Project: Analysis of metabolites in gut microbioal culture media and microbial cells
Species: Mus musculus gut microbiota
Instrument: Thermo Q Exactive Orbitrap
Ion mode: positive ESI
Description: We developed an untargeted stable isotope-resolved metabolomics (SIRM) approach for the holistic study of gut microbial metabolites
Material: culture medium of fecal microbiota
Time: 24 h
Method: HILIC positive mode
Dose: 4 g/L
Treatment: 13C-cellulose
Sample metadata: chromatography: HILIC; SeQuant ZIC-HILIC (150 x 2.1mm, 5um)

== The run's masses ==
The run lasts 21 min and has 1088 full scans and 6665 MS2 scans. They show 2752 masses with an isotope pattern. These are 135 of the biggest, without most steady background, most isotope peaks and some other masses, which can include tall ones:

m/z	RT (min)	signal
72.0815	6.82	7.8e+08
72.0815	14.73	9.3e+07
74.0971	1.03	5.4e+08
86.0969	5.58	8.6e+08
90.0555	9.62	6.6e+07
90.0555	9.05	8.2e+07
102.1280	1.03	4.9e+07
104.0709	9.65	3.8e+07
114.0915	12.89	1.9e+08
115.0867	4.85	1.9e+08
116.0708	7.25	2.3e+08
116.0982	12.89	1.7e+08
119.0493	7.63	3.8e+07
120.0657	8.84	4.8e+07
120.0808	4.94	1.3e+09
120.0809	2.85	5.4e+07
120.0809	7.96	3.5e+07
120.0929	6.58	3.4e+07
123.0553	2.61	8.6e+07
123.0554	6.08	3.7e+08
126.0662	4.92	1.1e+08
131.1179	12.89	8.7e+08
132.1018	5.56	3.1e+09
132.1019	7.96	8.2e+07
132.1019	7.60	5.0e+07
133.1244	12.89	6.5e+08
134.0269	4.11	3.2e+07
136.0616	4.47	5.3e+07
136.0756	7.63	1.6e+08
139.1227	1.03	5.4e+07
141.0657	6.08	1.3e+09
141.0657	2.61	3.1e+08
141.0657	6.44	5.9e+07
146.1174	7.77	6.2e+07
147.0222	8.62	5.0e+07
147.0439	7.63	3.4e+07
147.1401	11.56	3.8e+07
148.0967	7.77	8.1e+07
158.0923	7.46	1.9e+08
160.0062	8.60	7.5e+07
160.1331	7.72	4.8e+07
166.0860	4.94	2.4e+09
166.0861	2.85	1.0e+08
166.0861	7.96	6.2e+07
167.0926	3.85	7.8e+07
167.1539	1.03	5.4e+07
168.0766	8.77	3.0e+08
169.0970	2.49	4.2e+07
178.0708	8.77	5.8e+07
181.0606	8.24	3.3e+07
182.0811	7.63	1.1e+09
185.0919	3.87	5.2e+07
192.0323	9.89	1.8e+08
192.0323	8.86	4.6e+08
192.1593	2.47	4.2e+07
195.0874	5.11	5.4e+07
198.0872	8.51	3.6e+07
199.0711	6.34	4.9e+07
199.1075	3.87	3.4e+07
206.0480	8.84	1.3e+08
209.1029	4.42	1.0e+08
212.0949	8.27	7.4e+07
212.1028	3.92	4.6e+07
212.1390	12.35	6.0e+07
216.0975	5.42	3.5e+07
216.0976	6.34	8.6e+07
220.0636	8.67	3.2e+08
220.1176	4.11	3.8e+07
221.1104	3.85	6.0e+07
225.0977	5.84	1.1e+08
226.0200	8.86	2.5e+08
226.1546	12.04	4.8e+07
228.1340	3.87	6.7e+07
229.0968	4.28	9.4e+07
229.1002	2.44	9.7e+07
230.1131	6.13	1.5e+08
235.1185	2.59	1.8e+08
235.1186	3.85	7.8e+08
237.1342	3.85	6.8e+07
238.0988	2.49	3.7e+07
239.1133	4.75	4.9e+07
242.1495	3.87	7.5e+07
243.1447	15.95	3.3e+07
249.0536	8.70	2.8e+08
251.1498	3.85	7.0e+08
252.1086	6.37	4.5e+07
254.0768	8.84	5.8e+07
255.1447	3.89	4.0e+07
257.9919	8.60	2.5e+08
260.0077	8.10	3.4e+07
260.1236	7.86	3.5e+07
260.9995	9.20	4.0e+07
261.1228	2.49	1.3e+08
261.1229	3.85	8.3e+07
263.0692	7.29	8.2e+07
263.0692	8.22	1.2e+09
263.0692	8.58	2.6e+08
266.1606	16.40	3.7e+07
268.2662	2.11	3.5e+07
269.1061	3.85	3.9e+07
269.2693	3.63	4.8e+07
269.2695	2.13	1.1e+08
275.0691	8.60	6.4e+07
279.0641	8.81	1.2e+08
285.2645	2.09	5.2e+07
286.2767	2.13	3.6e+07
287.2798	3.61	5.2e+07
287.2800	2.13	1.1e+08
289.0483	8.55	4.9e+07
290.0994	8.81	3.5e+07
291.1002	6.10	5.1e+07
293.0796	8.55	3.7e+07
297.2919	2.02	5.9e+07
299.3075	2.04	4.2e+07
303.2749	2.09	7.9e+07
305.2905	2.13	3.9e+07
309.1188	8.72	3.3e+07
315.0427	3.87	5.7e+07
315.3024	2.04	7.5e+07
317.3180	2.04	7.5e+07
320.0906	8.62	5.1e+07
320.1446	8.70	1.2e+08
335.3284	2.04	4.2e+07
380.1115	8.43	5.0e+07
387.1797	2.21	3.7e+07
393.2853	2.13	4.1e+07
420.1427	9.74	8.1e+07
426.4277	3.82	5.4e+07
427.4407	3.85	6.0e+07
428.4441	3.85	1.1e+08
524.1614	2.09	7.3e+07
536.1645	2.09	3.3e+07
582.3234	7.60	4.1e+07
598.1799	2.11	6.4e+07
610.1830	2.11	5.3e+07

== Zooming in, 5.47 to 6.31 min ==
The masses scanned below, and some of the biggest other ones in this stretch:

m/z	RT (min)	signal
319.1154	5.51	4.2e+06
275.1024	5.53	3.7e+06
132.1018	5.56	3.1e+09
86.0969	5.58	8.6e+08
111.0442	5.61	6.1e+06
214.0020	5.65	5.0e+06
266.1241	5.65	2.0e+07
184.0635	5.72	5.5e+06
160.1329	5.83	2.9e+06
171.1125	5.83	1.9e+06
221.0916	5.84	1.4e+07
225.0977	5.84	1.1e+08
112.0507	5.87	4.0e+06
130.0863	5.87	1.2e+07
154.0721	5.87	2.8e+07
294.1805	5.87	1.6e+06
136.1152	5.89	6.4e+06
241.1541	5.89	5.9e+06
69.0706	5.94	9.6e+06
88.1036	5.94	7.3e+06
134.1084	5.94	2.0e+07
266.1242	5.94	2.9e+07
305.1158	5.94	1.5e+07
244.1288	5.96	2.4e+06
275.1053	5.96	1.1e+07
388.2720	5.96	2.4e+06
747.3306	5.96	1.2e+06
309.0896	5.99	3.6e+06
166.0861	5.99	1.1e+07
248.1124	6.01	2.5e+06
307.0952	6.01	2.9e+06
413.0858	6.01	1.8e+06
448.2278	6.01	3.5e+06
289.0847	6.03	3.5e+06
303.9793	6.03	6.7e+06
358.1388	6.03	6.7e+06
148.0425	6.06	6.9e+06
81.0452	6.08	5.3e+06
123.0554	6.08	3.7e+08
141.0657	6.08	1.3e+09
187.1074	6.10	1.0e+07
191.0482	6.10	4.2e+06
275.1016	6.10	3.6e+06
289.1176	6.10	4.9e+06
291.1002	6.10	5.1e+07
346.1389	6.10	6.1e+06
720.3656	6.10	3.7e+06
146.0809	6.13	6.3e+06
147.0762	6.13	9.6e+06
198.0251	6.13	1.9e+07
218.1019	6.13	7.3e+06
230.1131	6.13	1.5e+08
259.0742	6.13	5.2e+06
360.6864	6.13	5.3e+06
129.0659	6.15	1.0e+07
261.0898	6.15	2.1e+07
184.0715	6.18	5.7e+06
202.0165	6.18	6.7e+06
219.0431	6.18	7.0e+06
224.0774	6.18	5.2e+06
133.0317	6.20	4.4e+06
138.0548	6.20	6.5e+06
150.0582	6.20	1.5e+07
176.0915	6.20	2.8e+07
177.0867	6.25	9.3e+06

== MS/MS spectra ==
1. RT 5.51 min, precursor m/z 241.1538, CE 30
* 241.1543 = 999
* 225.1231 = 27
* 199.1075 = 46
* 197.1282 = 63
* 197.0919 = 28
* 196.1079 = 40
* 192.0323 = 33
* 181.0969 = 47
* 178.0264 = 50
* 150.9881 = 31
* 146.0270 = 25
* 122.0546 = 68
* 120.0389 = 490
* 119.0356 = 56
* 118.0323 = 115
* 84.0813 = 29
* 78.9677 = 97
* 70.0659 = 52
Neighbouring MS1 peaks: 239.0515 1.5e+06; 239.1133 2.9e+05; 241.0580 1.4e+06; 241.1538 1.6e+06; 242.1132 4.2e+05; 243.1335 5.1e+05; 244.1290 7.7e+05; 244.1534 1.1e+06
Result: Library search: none. Formula: undetermined. By mass alone: 84.0813 C5H10N+, 70.0659 C4H8N+.

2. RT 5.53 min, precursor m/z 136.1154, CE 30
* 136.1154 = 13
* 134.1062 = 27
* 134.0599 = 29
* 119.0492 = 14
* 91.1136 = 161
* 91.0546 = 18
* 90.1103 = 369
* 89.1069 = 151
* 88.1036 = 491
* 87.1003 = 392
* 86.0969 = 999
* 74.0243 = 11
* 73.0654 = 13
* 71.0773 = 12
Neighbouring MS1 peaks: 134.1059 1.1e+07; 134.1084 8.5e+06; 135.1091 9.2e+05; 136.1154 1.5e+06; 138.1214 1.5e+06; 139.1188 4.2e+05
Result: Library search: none. Formula: undetermined. Mass differences fit CH2O2 to 90.1103.

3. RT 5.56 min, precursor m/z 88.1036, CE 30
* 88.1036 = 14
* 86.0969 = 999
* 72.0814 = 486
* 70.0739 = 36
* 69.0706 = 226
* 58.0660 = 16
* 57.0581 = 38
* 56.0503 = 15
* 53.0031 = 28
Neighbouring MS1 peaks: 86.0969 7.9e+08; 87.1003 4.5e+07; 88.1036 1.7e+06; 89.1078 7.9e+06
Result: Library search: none. Formula: undetermined.

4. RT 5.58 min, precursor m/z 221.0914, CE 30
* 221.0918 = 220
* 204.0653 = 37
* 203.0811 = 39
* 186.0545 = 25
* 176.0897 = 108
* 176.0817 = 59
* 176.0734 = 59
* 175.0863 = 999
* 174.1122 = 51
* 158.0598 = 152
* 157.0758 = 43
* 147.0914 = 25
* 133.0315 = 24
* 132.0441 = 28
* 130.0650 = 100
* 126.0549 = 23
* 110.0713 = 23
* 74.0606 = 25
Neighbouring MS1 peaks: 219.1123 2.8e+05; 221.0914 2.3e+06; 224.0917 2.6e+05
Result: Tentatively Oxindolylalanine, NC(CC1C(=O)Nc2ccccc21)C(=O)O (C11H12N2O3, [M+H]+). Estimated probability 0.61.
Possible structures for C11H12N2O3 [M+H]+ (probability): Oxindolylalanine, NC(CC1C(=O)Nc2ccccc21)C(=O)O (61%) | O=C(O)C1CC2c3ccccc3NOC2N1 (4%) | 2-(3-amino-2-oxo-3,4-dihydro-1H-quinolin-4-yl)acetic acid, NC1C(=O)Nc2ccccc2C1CC(=O)O (4%) | O=C(O)C1CC2(O)c3ccccc3NC2N1 (3%) | other (28%)
Fragment ions: 130.0650 C9H8N+ | 157.0758 C10H9N2+ | 158.0598 C10H8NO+ | 175.0863 C10H11N2O+ | 221.0918 C11H13N2O3+ precursor

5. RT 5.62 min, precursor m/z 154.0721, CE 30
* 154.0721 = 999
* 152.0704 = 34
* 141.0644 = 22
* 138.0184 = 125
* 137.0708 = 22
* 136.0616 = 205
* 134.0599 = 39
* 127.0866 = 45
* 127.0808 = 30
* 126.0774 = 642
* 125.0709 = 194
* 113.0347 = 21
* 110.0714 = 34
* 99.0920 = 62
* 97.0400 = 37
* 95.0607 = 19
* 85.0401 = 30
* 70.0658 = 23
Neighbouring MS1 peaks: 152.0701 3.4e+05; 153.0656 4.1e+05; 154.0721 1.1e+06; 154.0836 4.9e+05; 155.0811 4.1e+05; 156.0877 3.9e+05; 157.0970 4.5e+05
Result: Tentative composition C5H8N5O+. The call may need more than this one scan. Estimated probability 0.83.
Possible structures for C5H7N5O [M+H]+ (probability): Nc1ncnc(N)c1NC=O (49%) | other (51%)
Fragment ions: 85.0401 C3H5N2O+ | 97.0400 C4H5N2O+ | 136.0616 C5H6N5+ | 154.0721 C5H8N5O+ precursor

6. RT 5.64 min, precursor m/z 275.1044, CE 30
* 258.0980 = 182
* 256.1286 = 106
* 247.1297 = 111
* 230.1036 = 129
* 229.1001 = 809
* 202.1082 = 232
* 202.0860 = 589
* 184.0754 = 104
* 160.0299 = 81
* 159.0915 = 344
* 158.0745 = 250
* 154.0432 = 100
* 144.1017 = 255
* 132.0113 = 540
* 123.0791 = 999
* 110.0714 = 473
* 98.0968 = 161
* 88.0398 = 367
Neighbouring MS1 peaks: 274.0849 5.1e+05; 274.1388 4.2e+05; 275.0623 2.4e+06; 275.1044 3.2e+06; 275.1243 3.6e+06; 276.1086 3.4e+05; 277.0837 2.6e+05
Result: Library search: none. Formula: undetermined. Mass differences fit CH2O2 to 229.1001. By mass alone: 159.0915 C10H11N2+, 110.0714 C5H8N3+, 98.0968 C6H12N+, 88.0398 C3H6NO2+. Often a marker: 159.0915 (tryptophan immonium), 110.0714 (histidine immonium); isomers are possible. The spectrum may be mixed.

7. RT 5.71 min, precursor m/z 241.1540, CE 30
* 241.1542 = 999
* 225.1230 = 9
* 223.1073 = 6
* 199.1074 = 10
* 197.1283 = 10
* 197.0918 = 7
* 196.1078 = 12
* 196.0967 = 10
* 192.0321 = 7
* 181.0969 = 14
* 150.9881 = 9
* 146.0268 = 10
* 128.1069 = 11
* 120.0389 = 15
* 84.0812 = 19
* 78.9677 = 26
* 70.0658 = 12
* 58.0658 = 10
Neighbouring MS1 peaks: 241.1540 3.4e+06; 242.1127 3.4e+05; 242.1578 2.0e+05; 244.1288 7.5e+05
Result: Tentative composition C12H21N2O3+. A better scan would help confirm this. Estimated probability 0.69.
Fragment ions: 58.0658 C3H8N+ | 70.0658 C4H8N+ | 84.0812 C5H10N+ | 128.1069 C7H14NO+ | 181.0969 C9H13N2O2+ | 196.0967 C10H14NO3+ | 197.0918 C9H13N2O3+ | 197.1283 C10H17N2O2+ | 199.1074 C9H15N2O3+ | 225.1230 C11H17N2O3+ | 241.1542 C12H21N2O3+ precursor

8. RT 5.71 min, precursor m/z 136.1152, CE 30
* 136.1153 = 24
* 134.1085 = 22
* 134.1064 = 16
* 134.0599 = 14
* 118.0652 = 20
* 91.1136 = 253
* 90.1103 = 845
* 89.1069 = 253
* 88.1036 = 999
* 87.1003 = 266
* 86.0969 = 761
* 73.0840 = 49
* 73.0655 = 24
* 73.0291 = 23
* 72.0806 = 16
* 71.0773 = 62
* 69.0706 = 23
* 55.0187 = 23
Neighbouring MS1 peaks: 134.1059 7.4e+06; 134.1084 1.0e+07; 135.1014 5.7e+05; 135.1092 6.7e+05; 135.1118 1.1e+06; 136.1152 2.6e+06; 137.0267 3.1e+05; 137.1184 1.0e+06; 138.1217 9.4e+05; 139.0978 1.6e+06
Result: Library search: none. Formula: undetermined. Mass differences fit CH2O2 to 90.1103.

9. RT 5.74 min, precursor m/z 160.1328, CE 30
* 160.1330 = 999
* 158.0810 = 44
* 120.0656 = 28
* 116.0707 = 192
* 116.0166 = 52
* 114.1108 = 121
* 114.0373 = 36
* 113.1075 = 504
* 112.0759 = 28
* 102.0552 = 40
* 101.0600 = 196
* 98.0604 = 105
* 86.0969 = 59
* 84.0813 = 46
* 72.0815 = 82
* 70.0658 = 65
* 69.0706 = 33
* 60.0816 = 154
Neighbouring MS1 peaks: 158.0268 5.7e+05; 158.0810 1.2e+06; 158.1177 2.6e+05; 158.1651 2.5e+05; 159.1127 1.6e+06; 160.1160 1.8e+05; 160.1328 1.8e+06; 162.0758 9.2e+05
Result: Ion formula C8H18NO2+; adduct and structure open. Estimated probability 0.94.
Fragment ions: 60.0816 C3H10N+ | 69.0706 C5H9+ | 70.0658 C4H8N+ | 72.0815 C4H10N+ | 84.0813 C5H10N+ | 86.0969 C5H12N+ | 98.0604 C5H8NO+ | 101.0600 C5H9O2+ | 102.0552 C4H8NO2+ | 112.0759 C6H10NO+ | 116.0707 C5H10NO2+ | 160.1330 C8H18NO2+ precursor

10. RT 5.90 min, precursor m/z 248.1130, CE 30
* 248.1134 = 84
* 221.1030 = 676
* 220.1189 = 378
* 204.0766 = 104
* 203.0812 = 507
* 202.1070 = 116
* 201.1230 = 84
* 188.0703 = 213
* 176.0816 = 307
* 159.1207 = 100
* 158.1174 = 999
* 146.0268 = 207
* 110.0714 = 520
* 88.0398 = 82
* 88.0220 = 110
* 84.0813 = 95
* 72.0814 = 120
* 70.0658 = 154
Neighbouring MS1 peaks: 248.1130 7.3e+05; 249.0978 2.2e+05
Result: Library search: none. Formula: undetermined. Mass differences fit HCN to 221.1030, CO to 220.1189, CH2O2 to 202.1070, C6H8O6 to 72.0814. By mass alone: 110.0714 C5H8N3+, 88.0398 C3H6NO2+, 84.0813 C5H10N+, 72.0814 C4H10N+, 70.0658 C4H8N+. Often a marker: 110.0714 (histidine immonium), 70.0658 (proline immonium); isomers are possible.

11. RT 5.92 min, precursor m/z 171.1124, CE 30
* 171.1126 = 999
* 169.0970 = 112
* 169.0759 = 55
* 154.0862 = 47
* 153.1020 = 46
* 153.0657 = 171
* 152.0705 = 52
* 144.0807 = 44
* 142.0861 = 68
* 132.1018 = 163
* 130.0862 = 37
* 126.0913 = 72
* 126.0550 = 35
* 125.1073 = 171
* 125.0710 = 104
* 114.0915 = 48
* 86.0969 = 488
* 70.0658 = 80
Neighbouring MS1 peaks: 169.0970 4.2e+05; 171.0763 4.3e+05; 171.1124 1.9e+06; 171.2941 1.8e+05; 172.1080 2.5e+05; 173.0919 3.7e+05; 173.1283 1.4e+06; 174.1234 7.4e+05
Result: Ion formula C8H15N2O2+; adduct and structure open. Estimated probability 0.99. Likely class: Carboxylic acids and derivatives.
Fragment ions: 70.0658 C4H8N+ | 86.0969 C5H12N+ | 114.0915 C6H12NO+ | 125.0710 C6H9N2O+ | 125.1073 C7H13N2+ | 126.0550 C6H8NO2+ | 126.0913 C7H12NO+ | 130.0862 C6H12NO2+ | 132.1018 C6H14NO2+ | 142.0861 C7H12NO2+ | 153.1020 C8H13N2O+ | 154.0862 C8H12NO2+ | 171.1126 C8H15N2O2+ precursor

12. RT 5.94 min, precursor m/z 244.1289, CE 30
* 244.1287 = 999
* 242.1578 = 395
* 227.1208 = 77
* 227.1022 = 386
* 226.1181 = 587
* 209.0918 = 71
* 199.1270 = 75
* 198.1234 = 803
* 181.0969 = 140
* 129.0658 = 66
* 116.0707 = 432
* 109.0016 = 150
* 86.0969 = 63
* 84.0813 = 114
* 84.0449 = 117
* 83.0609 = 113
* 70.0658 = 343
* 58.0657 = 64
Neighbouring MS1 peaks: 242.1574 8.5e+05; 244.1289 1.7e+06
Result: C10H18N3O4+; most likely C10H17N3O4 as [M+H]+. No structure assigned. Estimated probability 0.85. Likely class: Carboxylic acids and derivatives.
Fragment ions: 58.0657 C3H8N+ | 70.0658 C4H8N+ | 83.0609 C4H7N2+ | 84.0449 C4H6NO+ | 84.0813 C5H10N+ | 86.0969 C5H12N+ | 116.0707 C5H10NO2+ | 129.0658 C5H9N2O2+ | 181.0969 C9H13N2O2+ | 198.1234 C9H16N3O2+ | 209.0918 C10H13N2O3+ | 226.1181 C10H16N3O3+ | 227.1022 C10H15N2O4+ | 244.1287 C10H18N3O4+ precursor

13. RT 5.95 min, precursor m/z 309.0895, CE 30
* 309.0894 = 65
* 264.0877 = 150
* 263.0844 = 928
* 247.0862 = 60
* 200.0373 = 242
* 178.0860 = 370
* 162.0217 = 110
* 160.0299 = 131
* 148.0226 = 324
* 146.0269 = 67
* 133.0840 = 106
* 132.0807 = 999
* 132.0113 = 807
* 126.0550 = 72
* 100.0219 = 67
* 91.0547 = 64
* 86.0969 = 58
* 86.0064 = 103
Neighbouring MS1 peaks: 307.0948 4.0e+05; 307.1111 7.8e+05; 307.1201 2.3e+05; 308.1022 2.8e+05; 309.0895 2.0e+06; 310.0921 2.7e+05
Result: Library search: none. Tentative formulas, best first: C14H17N2O4S+, score 0.51. Top candidate: [M+H]+ of C14H16N2O4S. If C14H17N2O4S+: assigned ions: 263.0844 C13H15N2O2S+, 200.0373 C8H10NO3S+, 178.0860 C10H12NO2+, 162.0217 C5H8NO3S+, 148.0226 C8H6NS+, 146.0269 C5H8NO2S+, 132.0807 C9H10N+, 132.0113 C4H6NO2S+, 126.0550 C6H8NO2+, 100.0219 C4H6NS+, 91.0547 C7H7+, 86.0969 C5H12N+, 86.0064 C3H4NS+. Mass differences fit CH2O2 to 263.0844.

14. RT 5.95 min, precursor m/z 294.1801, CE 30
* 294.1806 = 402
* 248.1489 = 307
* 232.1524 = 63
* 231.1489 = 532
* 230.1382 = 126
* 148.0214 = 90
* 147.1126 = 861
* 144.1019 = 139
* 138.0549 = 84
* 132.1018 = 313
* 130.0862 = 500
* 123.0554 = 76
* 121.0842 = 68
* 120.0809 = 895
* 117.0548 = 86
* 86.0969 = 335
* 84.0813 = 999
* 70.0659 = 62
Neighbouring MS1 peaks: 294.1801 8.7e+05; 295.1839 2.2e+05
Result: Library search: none. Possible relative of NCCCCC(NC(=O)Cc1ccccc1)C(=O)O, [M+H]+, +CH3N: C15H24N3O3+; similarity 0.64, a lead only. Tentative formulas, best first: C15H24N3O3+, score 0.26. By mass alone: 147.1126 C6H15N2O2+, 144.1019 C7H14NO2+, 138.0549 C7H8NO2+, 132.1018 C6H14NO2+, 130.0862 C6H12NO2+, 123.0554 C6H7N2O+, 120.0809 C8H10N+, 117.0548 C5H9O3+, 86.0969 C5H12N+, 84.0813 C5H10N+, 70.0659 C4H8N+. Often a marker: 120.0809 (phenylalanine immonium), 86.0969 (leucine or isoleucine immonium), 84.0813 (lysine or pipecolate immonium); isomers are possible.

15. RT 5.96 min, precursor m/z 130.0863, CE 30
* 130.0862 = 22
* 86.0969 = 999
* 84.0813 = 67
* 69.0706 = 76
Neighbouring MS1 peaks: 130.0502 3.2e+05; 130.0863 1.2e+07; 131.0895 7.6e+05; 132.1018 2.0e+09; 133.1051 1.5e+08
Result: Ion formula C6H12NO2+; adduct and structure open. Estimated probability 1.00.
Fragment ions: 69.0706 C5H9+ | 84.0813 C5H10N+ | 86.0969 C5H12N+ | 130.0862 C6H12NO2+ precursor

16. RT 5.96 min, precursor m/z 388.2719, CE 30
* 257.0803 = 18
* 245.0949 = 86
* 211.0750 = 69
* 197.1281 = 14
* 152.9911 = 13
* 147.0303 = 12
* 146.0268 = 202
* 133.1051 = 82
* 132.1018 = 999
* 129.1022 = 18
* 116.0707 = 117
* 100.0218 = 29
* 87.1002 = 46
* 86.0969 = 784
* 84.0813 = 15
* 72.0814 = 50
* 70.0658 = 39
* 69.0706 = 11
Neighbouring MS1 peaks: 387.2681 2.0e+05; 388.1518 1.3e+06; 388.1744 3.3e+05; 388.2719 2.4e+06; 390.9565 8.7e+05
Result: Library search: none. Formula: undetermined. By mass alone: 132.1018 C6H14NO2+, 116.0707 C5H10NO2+, 86.0969 C5H12N+. Often a marker: 86.0969 (leucine or isoleucine immonium); isomers are possible.

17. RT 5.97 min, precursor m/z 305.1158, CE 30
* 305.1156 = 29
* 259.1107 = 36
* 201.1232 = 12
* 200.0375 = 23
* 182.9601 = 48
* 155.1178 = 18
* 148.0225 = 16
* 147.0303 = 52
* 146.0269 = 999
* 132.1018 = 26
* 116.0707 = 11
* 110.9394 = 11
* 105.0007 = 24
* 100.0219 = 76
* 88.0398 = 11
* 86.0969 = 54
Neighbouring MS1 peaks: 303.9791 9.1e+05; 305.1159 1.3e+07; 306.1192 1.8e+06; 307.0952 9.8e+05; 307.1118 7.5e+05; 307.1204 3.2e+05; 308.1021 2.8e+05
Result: C12H21N2O5S+; most likely C12H20N2O5S as [M+H]+. No structure assigned. Estimated probability 0.98. Likely class: Carboxylic acids and derivatives.
Fragment ions: 86.0969 C5H12N+ | 100.0219 C4H6NS+ | 146.0269 C5H8NO2S+ | 305.1156 C12H21N2O5S+ precursor

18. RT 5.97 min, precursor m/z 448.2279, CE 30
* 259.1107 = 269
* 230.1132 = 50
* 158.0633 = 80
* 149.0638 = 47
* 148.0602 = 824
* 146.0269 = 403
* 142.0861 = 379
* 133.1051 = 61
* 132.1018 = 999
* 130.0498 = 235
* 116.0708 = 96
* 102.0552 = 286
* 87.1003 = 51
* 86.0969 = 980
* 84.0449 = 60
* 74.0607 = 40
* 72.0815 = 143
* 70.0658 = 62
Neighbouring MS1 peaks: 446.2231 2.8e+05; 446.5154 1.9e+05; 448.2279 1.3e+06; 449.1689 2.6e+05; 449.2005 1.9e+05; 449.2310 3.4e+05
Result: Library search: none. Formula: undetermined. By mass alone: 142.0861 C7H12NO2+, 132.1018 C6H14NO2+, 130.0498 C5H8NO3+, 116.0708 C5H10NO2+, 102.0552 C4H8NO2+, 86.0969 C5H12N+, 84.0449 C4H6NO+, 72.0815 C4H10N+, 70.0658 C4H8N+. Often a marker: 86.0969 (leucine or isoleucine immonium); isomers are possible.

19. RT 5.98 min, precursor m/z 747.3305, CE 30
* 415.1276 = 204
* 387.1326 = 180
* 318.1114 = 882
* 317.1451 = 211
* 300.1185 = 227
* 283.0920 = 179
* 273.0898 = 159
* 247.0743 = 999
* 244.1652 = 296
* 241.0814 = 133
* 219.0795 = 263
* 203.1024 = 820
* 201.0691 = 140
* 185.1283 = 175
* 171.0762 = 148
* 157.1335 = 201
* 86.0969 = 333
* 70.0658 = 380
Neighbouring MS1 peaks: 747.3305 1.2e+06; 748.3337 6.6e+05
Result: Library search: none. Formula: undetermined. By mass alone: 171.0762 C7H11N2O3+, 157.1335 C8H17N2O+, 86.0969 C5H12N+, 70.0658 C4H8N+. Often a marker: 86.0969 (leucine or isoleucine immonium), 70.0658 (proline immonium); isomers are possible.

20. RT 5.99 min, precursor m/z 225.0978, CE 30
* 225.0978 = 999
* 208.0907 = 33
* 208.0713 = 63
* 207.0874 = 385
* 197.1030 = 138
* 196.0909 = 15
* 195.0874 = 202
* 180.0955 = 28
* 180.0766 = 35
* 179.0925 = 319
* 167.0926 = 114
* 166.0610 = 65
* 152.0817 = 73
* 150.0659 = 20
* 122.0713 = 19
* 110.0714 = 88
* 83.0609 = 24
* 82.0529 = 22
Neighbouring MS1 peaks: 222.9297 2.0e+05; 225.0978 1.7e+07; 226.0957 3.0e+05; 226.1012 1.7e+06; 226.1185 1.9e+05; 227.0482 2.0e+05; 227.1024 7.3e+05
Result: C9H13N4O3+; most likely C9H12N4O3 as [M+H]+. No structure assigned. Estimated probability 0.97. Likely class: Carboxylic acids and derivatives.
Possible structures for C9H12N4O3 [M+H]+ (probability): O=C1NC(Cc2cnc[nH]2)C(=O)NC1CO (in silico) (15%) | other (85%)
Fragment ions: 83.0609 C4H7N2+ | 110.0714 C5H8N3+ | 122.0713 C6H8N3+ | 150.0659 C7H8N3O+ | 152.0817 C7H10N3O+ | 166.0610 C7H8N3O2+ | 167.0926 C7H11N4O+ | 179.0925 C8H11N4O+ | 180.0766 C8H10N3O2+ | 195.0874 C8H11N4O2+ | 197.1030 C8H13N4O2+ | 207.0874 C9H11N4O2+ | 208.0713 C9H10N3O3+ | 225.0978 C9H13N4O3+ precursor

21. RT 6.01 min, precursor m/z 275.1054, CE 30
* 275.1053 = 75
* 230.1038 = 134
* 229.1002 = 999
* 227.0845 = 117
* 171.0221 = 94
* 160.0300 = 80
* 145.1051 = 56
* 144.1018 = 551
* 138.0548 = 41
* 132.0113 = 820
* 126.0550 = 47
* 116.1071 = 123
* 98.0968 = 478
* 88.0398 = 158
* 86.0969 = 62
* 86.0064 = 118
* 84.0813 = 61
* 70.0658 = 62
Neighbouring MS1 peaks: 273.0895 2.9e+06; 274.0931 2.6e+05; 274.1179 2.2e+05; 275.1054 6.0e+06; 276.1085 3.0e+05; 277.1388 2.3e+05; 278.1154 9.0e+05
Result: C11H19N2O4S+; most likely C11H18N2O4S as [M+H]+. No structure assigned. Estimated probability 0.78. Likely class: Carboxylic acids and derivatives.
Fragment ions: 70.0658 C4H8N+ | 84.0813 C5H10N+ | 86.0064 C3H4NS+ | 86.0969 C5H12N+ | 88.0398 C3H6NO2+ | 98.0968 C6H12N+ | 116.1071 C6H14NO+ | 126.0550 C6H8NO2+ | 132.0113 C4H6NO2S+ | 138.0548 C7H8NO2+ | 144.1018 C7H14NO2+ | 171.0221 C6H7N2O2S+ | 227.0845 C10H15N2O2S+ | 229.1002 C10H17N2O2S+ | 275.1053 C11H19N2O4S+ precursor

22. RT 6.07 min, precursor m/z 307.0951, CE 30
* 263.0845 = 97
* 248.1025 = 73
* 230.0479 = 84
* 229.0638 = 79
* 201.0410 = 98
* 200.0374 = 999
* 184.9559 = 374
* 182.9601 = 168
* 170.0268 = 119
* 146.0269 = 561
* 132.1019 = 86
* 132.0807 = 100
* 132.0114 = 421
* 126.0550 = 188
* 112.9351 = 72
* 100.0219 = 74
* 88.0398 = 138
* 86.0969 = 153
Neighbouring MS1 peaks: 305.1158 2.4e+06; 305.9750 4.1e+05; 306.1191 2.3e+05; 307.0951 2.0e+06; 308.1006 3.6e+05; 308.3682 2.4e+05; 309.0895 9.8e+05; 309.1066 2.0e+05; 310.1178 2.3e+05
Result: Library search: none. Tentative formulas, best first: C11H19N2O6S+, score 0.37. By mass alone: 132.1019 C6H14NO2+, 132.0807 C9H10N+, 126.0550 C6H8NO2+, 88.0398 C3H6NO2+, 86.0969 C5H12N+. Often a marker: 86.0969 (leucine or isoleucine immonium); isomers are possible.

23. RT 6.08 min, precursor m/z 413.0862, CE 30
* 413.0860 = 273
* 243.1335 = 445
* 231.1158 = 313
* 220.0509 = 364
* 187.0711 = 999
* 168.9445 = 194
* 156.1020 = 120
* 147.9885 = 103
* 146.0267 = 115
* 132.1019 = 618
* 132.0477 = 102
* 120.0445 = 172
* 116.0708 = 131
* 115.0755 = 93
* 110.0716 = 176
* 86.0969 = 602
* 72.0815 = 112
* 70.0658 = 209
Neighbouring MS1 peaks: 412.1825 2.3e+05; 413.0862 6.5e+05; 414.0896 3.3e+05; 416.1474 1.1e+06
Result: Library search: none. Formula: undetermined. By mass alone: 156.1020 C8H14NO2+, 132.1019 C6H14NO2+, 116.0708 C5H10NO2+, 115.0755 C6H11O2+, 110.0716 C5H8N3+, 86.0969 C5H12N+, 72.0815 C4H10N+, 70.0658 C4H8N+. Often a marker: 110.0716 (histidine immonium), 86.0969 (leucine or isoleucine immonium), 70.0658 (proline immonium); isomers are possible.

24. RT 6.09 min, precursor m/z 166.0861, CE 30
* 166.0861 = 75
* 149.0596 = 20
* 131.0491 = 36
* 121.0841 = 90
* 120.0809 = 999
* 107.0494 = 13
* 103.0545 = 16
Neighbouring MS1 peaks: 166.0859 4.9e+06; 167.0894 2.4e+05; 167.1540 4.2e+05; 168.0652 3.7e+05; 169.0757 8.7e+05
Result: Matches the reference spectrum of Phenylalanine. Formula C9H11NO2, ion [M+H]+, structure NC(Cc1ccccc1)C(=O)O. Isomers are not excluded. Class: Carboxylic acids and derivatives.
Fragment ions: 103.0545 C8H7+ | 107.0494 C7H7O+ | 120.0809 C8H10N+ | 131.0491 C9H7O+ | 149.0596 C9H9O2+ | 166.0861 C9H12NO2+ precursor

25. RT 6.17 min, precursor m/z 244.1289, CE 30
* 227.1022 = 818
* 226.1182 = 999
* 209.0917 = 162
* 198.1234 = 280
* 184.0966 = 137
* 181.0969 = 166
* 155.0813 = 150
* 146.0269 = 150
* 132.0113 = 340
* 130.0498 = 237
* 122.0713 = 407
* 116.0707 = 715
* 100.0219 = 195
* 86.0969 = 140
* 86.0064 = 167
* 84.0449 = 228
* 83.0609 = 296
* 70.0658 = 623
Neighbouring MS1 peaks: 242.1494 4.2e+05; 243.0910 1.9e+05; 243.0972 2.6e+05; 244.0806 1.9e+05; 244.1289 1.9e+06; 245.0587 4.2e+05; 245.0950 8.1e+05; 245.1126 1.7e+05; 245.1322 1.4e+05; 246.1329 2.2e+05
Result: C10H18N3O4+; most likely C10H17N3O4 as [M+H]+. No structure assigned. Estimated probability 0.98. Likely class: Carboxylic acids and derivatives.
Possible structures for C10H17N3O4 [M+H]+ (probability): glutaminylproline, NC(=O)CCC(N)C(=O)N1CCCC1C(=O)O (43%) | other (57%)
Fragment ions: 70.0658 C4H8N+ | 83.0609 C4H7N2+ | 84.0449 C4H6NO+ | 86.0969 C5H12N+ | 116.0707 C5H10NO2+ | 122.0713 C6H8N3+ | 130.0498 C5H8NO3+ | 155.0813 C7H11N2O2+ | 181.0969 C9H13N2O2+ | 184.0966 C9H14NO3+ | 198.1234 C9H16N3O2+ | 209.0917 C10H13N2O3+ | 226.1182 C10H16N3O3+ | 227.1022 C10H15N2O4+

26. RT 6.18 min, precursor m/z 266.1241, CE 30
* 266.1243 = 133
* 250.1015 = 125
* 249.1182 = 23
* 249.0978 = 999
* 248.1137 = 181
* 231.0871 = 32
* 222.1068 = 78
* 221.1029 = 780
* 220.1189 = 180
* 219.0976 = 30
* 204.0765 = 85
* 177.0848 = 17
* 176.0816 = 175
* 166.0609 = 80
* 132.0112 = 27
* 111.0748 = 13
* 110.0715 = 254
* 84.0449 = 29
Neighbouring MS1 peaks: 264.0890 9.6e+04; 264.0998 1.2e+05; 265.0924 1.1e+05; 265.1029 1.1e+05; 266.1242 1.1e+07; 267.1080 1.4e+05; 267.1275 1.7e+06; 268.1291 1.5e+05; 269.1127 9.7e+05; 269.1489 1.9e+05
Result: C11H16N5O3+; most likely C11H15N5O3 as [M+H]+. No structure assigned. Estimated probability 0.93. Likely class: Carboxylic acids and derivatives.
Possible structures (probability): NC(=O)CCC1NC(=O)C(Cc2cnc[nH]2)NC1=O as [M+H]+ (in silico) (19%) | glutaminylhistidine, NC(=O)CCC(N)C(=O)NC(Cc1cnc[nH]1)C(=O)O as [M+H-H2O]+ (4%) | other (77%)
Fragment ions: 110.0715 C5H8N3+ | 166.0609 C7H8N3O2+ | 176.0816 C9H10N3O+ | 204.0765 C10H10N3O2+ | 220.1189 C10H14N5O+ | 221.1029 C10H13N4O2+ | 248.1137 C11H14N5O2+ | 249.0978 C11H13N4O3+ | 266.1243 C11H16N5O3+ precursor

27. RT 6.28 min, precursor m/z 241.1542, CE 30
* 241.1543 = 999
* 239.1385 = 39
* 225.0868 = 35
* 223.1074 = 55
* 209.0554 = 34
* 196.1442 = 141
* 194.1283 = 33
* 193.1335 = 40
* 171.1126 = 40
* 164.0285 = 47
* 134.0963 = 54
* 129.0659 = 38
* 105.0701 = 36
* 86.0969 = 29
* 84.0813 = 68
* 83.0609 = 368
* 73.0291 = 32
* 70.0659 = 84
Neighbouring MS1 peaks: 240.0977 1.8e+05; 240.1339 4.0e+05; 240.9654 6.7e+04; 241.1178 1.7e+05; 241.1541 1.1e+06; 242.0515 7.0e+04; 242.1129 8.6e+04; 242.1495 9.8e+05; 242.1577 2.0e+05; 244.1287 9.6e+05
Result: Tentative composition C12H21N2O3+. The call may need more than this one scan. Estimated probability 0.83.
Fragment ions: 70.0659 C4H8N+ | 73.0291 C3H5O2+ | 83.0609 C4H7N2+ | 84.0813 C5H10N+ | 86.0969 C5H12N+ | 105.0701 C8H9+ | 129.0659 C5H9N2O2+ | 134.0963 C9H12N+ | 171.1126 C8H15N2O2+ | 193.1335 C11H17N2O+ | 241.1543 C12H21N2O3+ precursor

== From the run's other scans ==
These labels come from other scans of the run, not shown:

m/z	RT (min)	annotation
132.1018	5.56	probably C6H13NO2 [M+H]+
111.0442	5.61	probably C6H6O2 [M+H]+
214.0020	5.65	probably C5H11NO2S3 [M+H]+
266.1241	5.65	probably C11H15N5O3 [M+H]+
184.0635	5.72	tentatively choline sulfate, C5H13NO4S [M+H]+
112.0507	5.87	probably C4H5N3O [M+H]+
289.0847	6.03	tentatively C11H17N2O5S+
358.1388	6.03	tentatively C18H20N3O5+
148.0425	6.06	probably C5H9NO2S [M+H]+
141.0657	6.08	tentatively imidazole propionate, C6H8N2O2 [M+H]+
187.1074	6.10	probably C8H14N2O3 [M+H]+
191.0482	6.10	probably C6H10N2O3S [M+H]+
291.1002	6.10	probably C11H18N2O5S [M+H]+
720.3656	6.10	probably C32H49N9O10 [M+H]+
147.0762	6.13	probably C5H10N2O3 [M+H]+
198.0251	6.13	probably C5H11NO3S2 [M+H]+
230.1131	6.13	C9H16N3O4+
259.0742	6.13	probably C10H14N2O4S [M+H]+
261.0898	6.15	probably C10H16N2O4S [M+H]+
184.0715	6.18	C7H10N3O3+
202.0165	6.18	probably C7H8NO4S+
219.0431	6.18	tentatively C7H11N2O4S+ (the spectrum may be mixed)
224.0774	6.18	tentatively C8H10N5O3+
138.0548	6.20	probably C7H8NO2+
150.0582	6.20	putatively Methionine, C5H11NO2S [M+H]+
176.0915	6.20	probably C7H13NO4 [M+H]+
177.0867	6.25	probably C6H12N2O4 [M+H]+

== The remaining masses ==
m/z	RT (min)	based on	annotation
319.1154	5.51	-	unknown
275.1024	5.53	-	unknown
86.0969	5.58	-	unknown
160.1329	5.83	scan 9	C8H18NO2+
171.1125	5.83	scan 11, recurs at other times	C8H15N2O2+ (perhaps background, or a peak's tail)
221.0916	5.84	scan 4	tentatively Oxindolylalanine, C11H12N2O3 [M+H]+
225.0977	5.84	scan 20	probably C9H12N4O3 [M+H]+
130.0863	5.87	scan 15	C6H12NO2+
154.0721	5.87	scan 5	tentatively C5H8N5O+
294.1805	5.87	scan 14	unknown
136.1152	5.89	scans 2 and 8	unknown
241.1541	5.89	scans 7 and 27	tentatively C12H21N2O3+
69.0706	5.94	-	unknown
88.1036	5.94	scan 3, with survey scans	probably an isotope peak of 86.0969
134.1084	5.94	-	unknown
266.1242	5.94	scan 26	probably C11H15N5O3 [M+H]+
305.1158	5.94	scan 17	probably C12H20N2O5S [M+H]+
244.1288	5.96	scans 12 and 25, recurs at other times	probably C10H17N3O4 [M+H]+ (perhaps background, or a peak's tail)
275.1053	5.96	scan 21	probably C11H18N2O4S [M+H]+
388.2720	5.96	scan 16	unknown
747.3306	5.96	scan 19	unknown
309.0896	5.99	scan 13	unknown
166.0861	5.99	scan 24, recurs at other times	putatively Phenylalanine, C9H11NO2 [M+H]+ (perhaps background, or a peak's tail)
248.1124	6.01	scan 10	unknown
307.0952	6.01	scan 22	unknown
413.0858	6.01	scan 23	unknown
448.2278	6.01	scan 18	unknown
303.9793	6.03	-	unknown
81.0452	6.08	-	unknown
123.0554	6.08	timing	probably [M+H-H2O]+ of the molecule that gives 141.0657 (tentatively imidazole propionate)
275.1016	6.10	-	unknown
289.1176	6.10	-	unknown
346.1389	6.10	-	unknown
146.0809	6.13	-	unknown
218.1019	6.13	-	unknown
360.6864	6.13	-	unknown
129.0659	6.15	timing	probably [M+H-H2O]+ of the molecule that gives 147.0762 (C5H10N2O3)
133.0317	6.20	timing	probably [M+H-NH3]+ of the molecule that gives 150.0582 (putatively Methionine)

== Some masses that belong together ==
- At 6.08 min, 2 masses probably come from one molecule, tentatively imidazole propionate (C6H8N2O2): 141.0657 [M+H]+ and 123.0554 [M+H-H2O]+.
- At 6.13 min, 2 masses probably come from one molecule, C5H10N2O3: 147.0762 [M+H]+ and 129.0659 [M+H-H2O]+.
- At 6.20 min, 2 masses probably come from one molecule, putatively Methionine (C5H11NO2S): 150.0582 [M+H]+ and 133.0317 [M+H-NH3]+.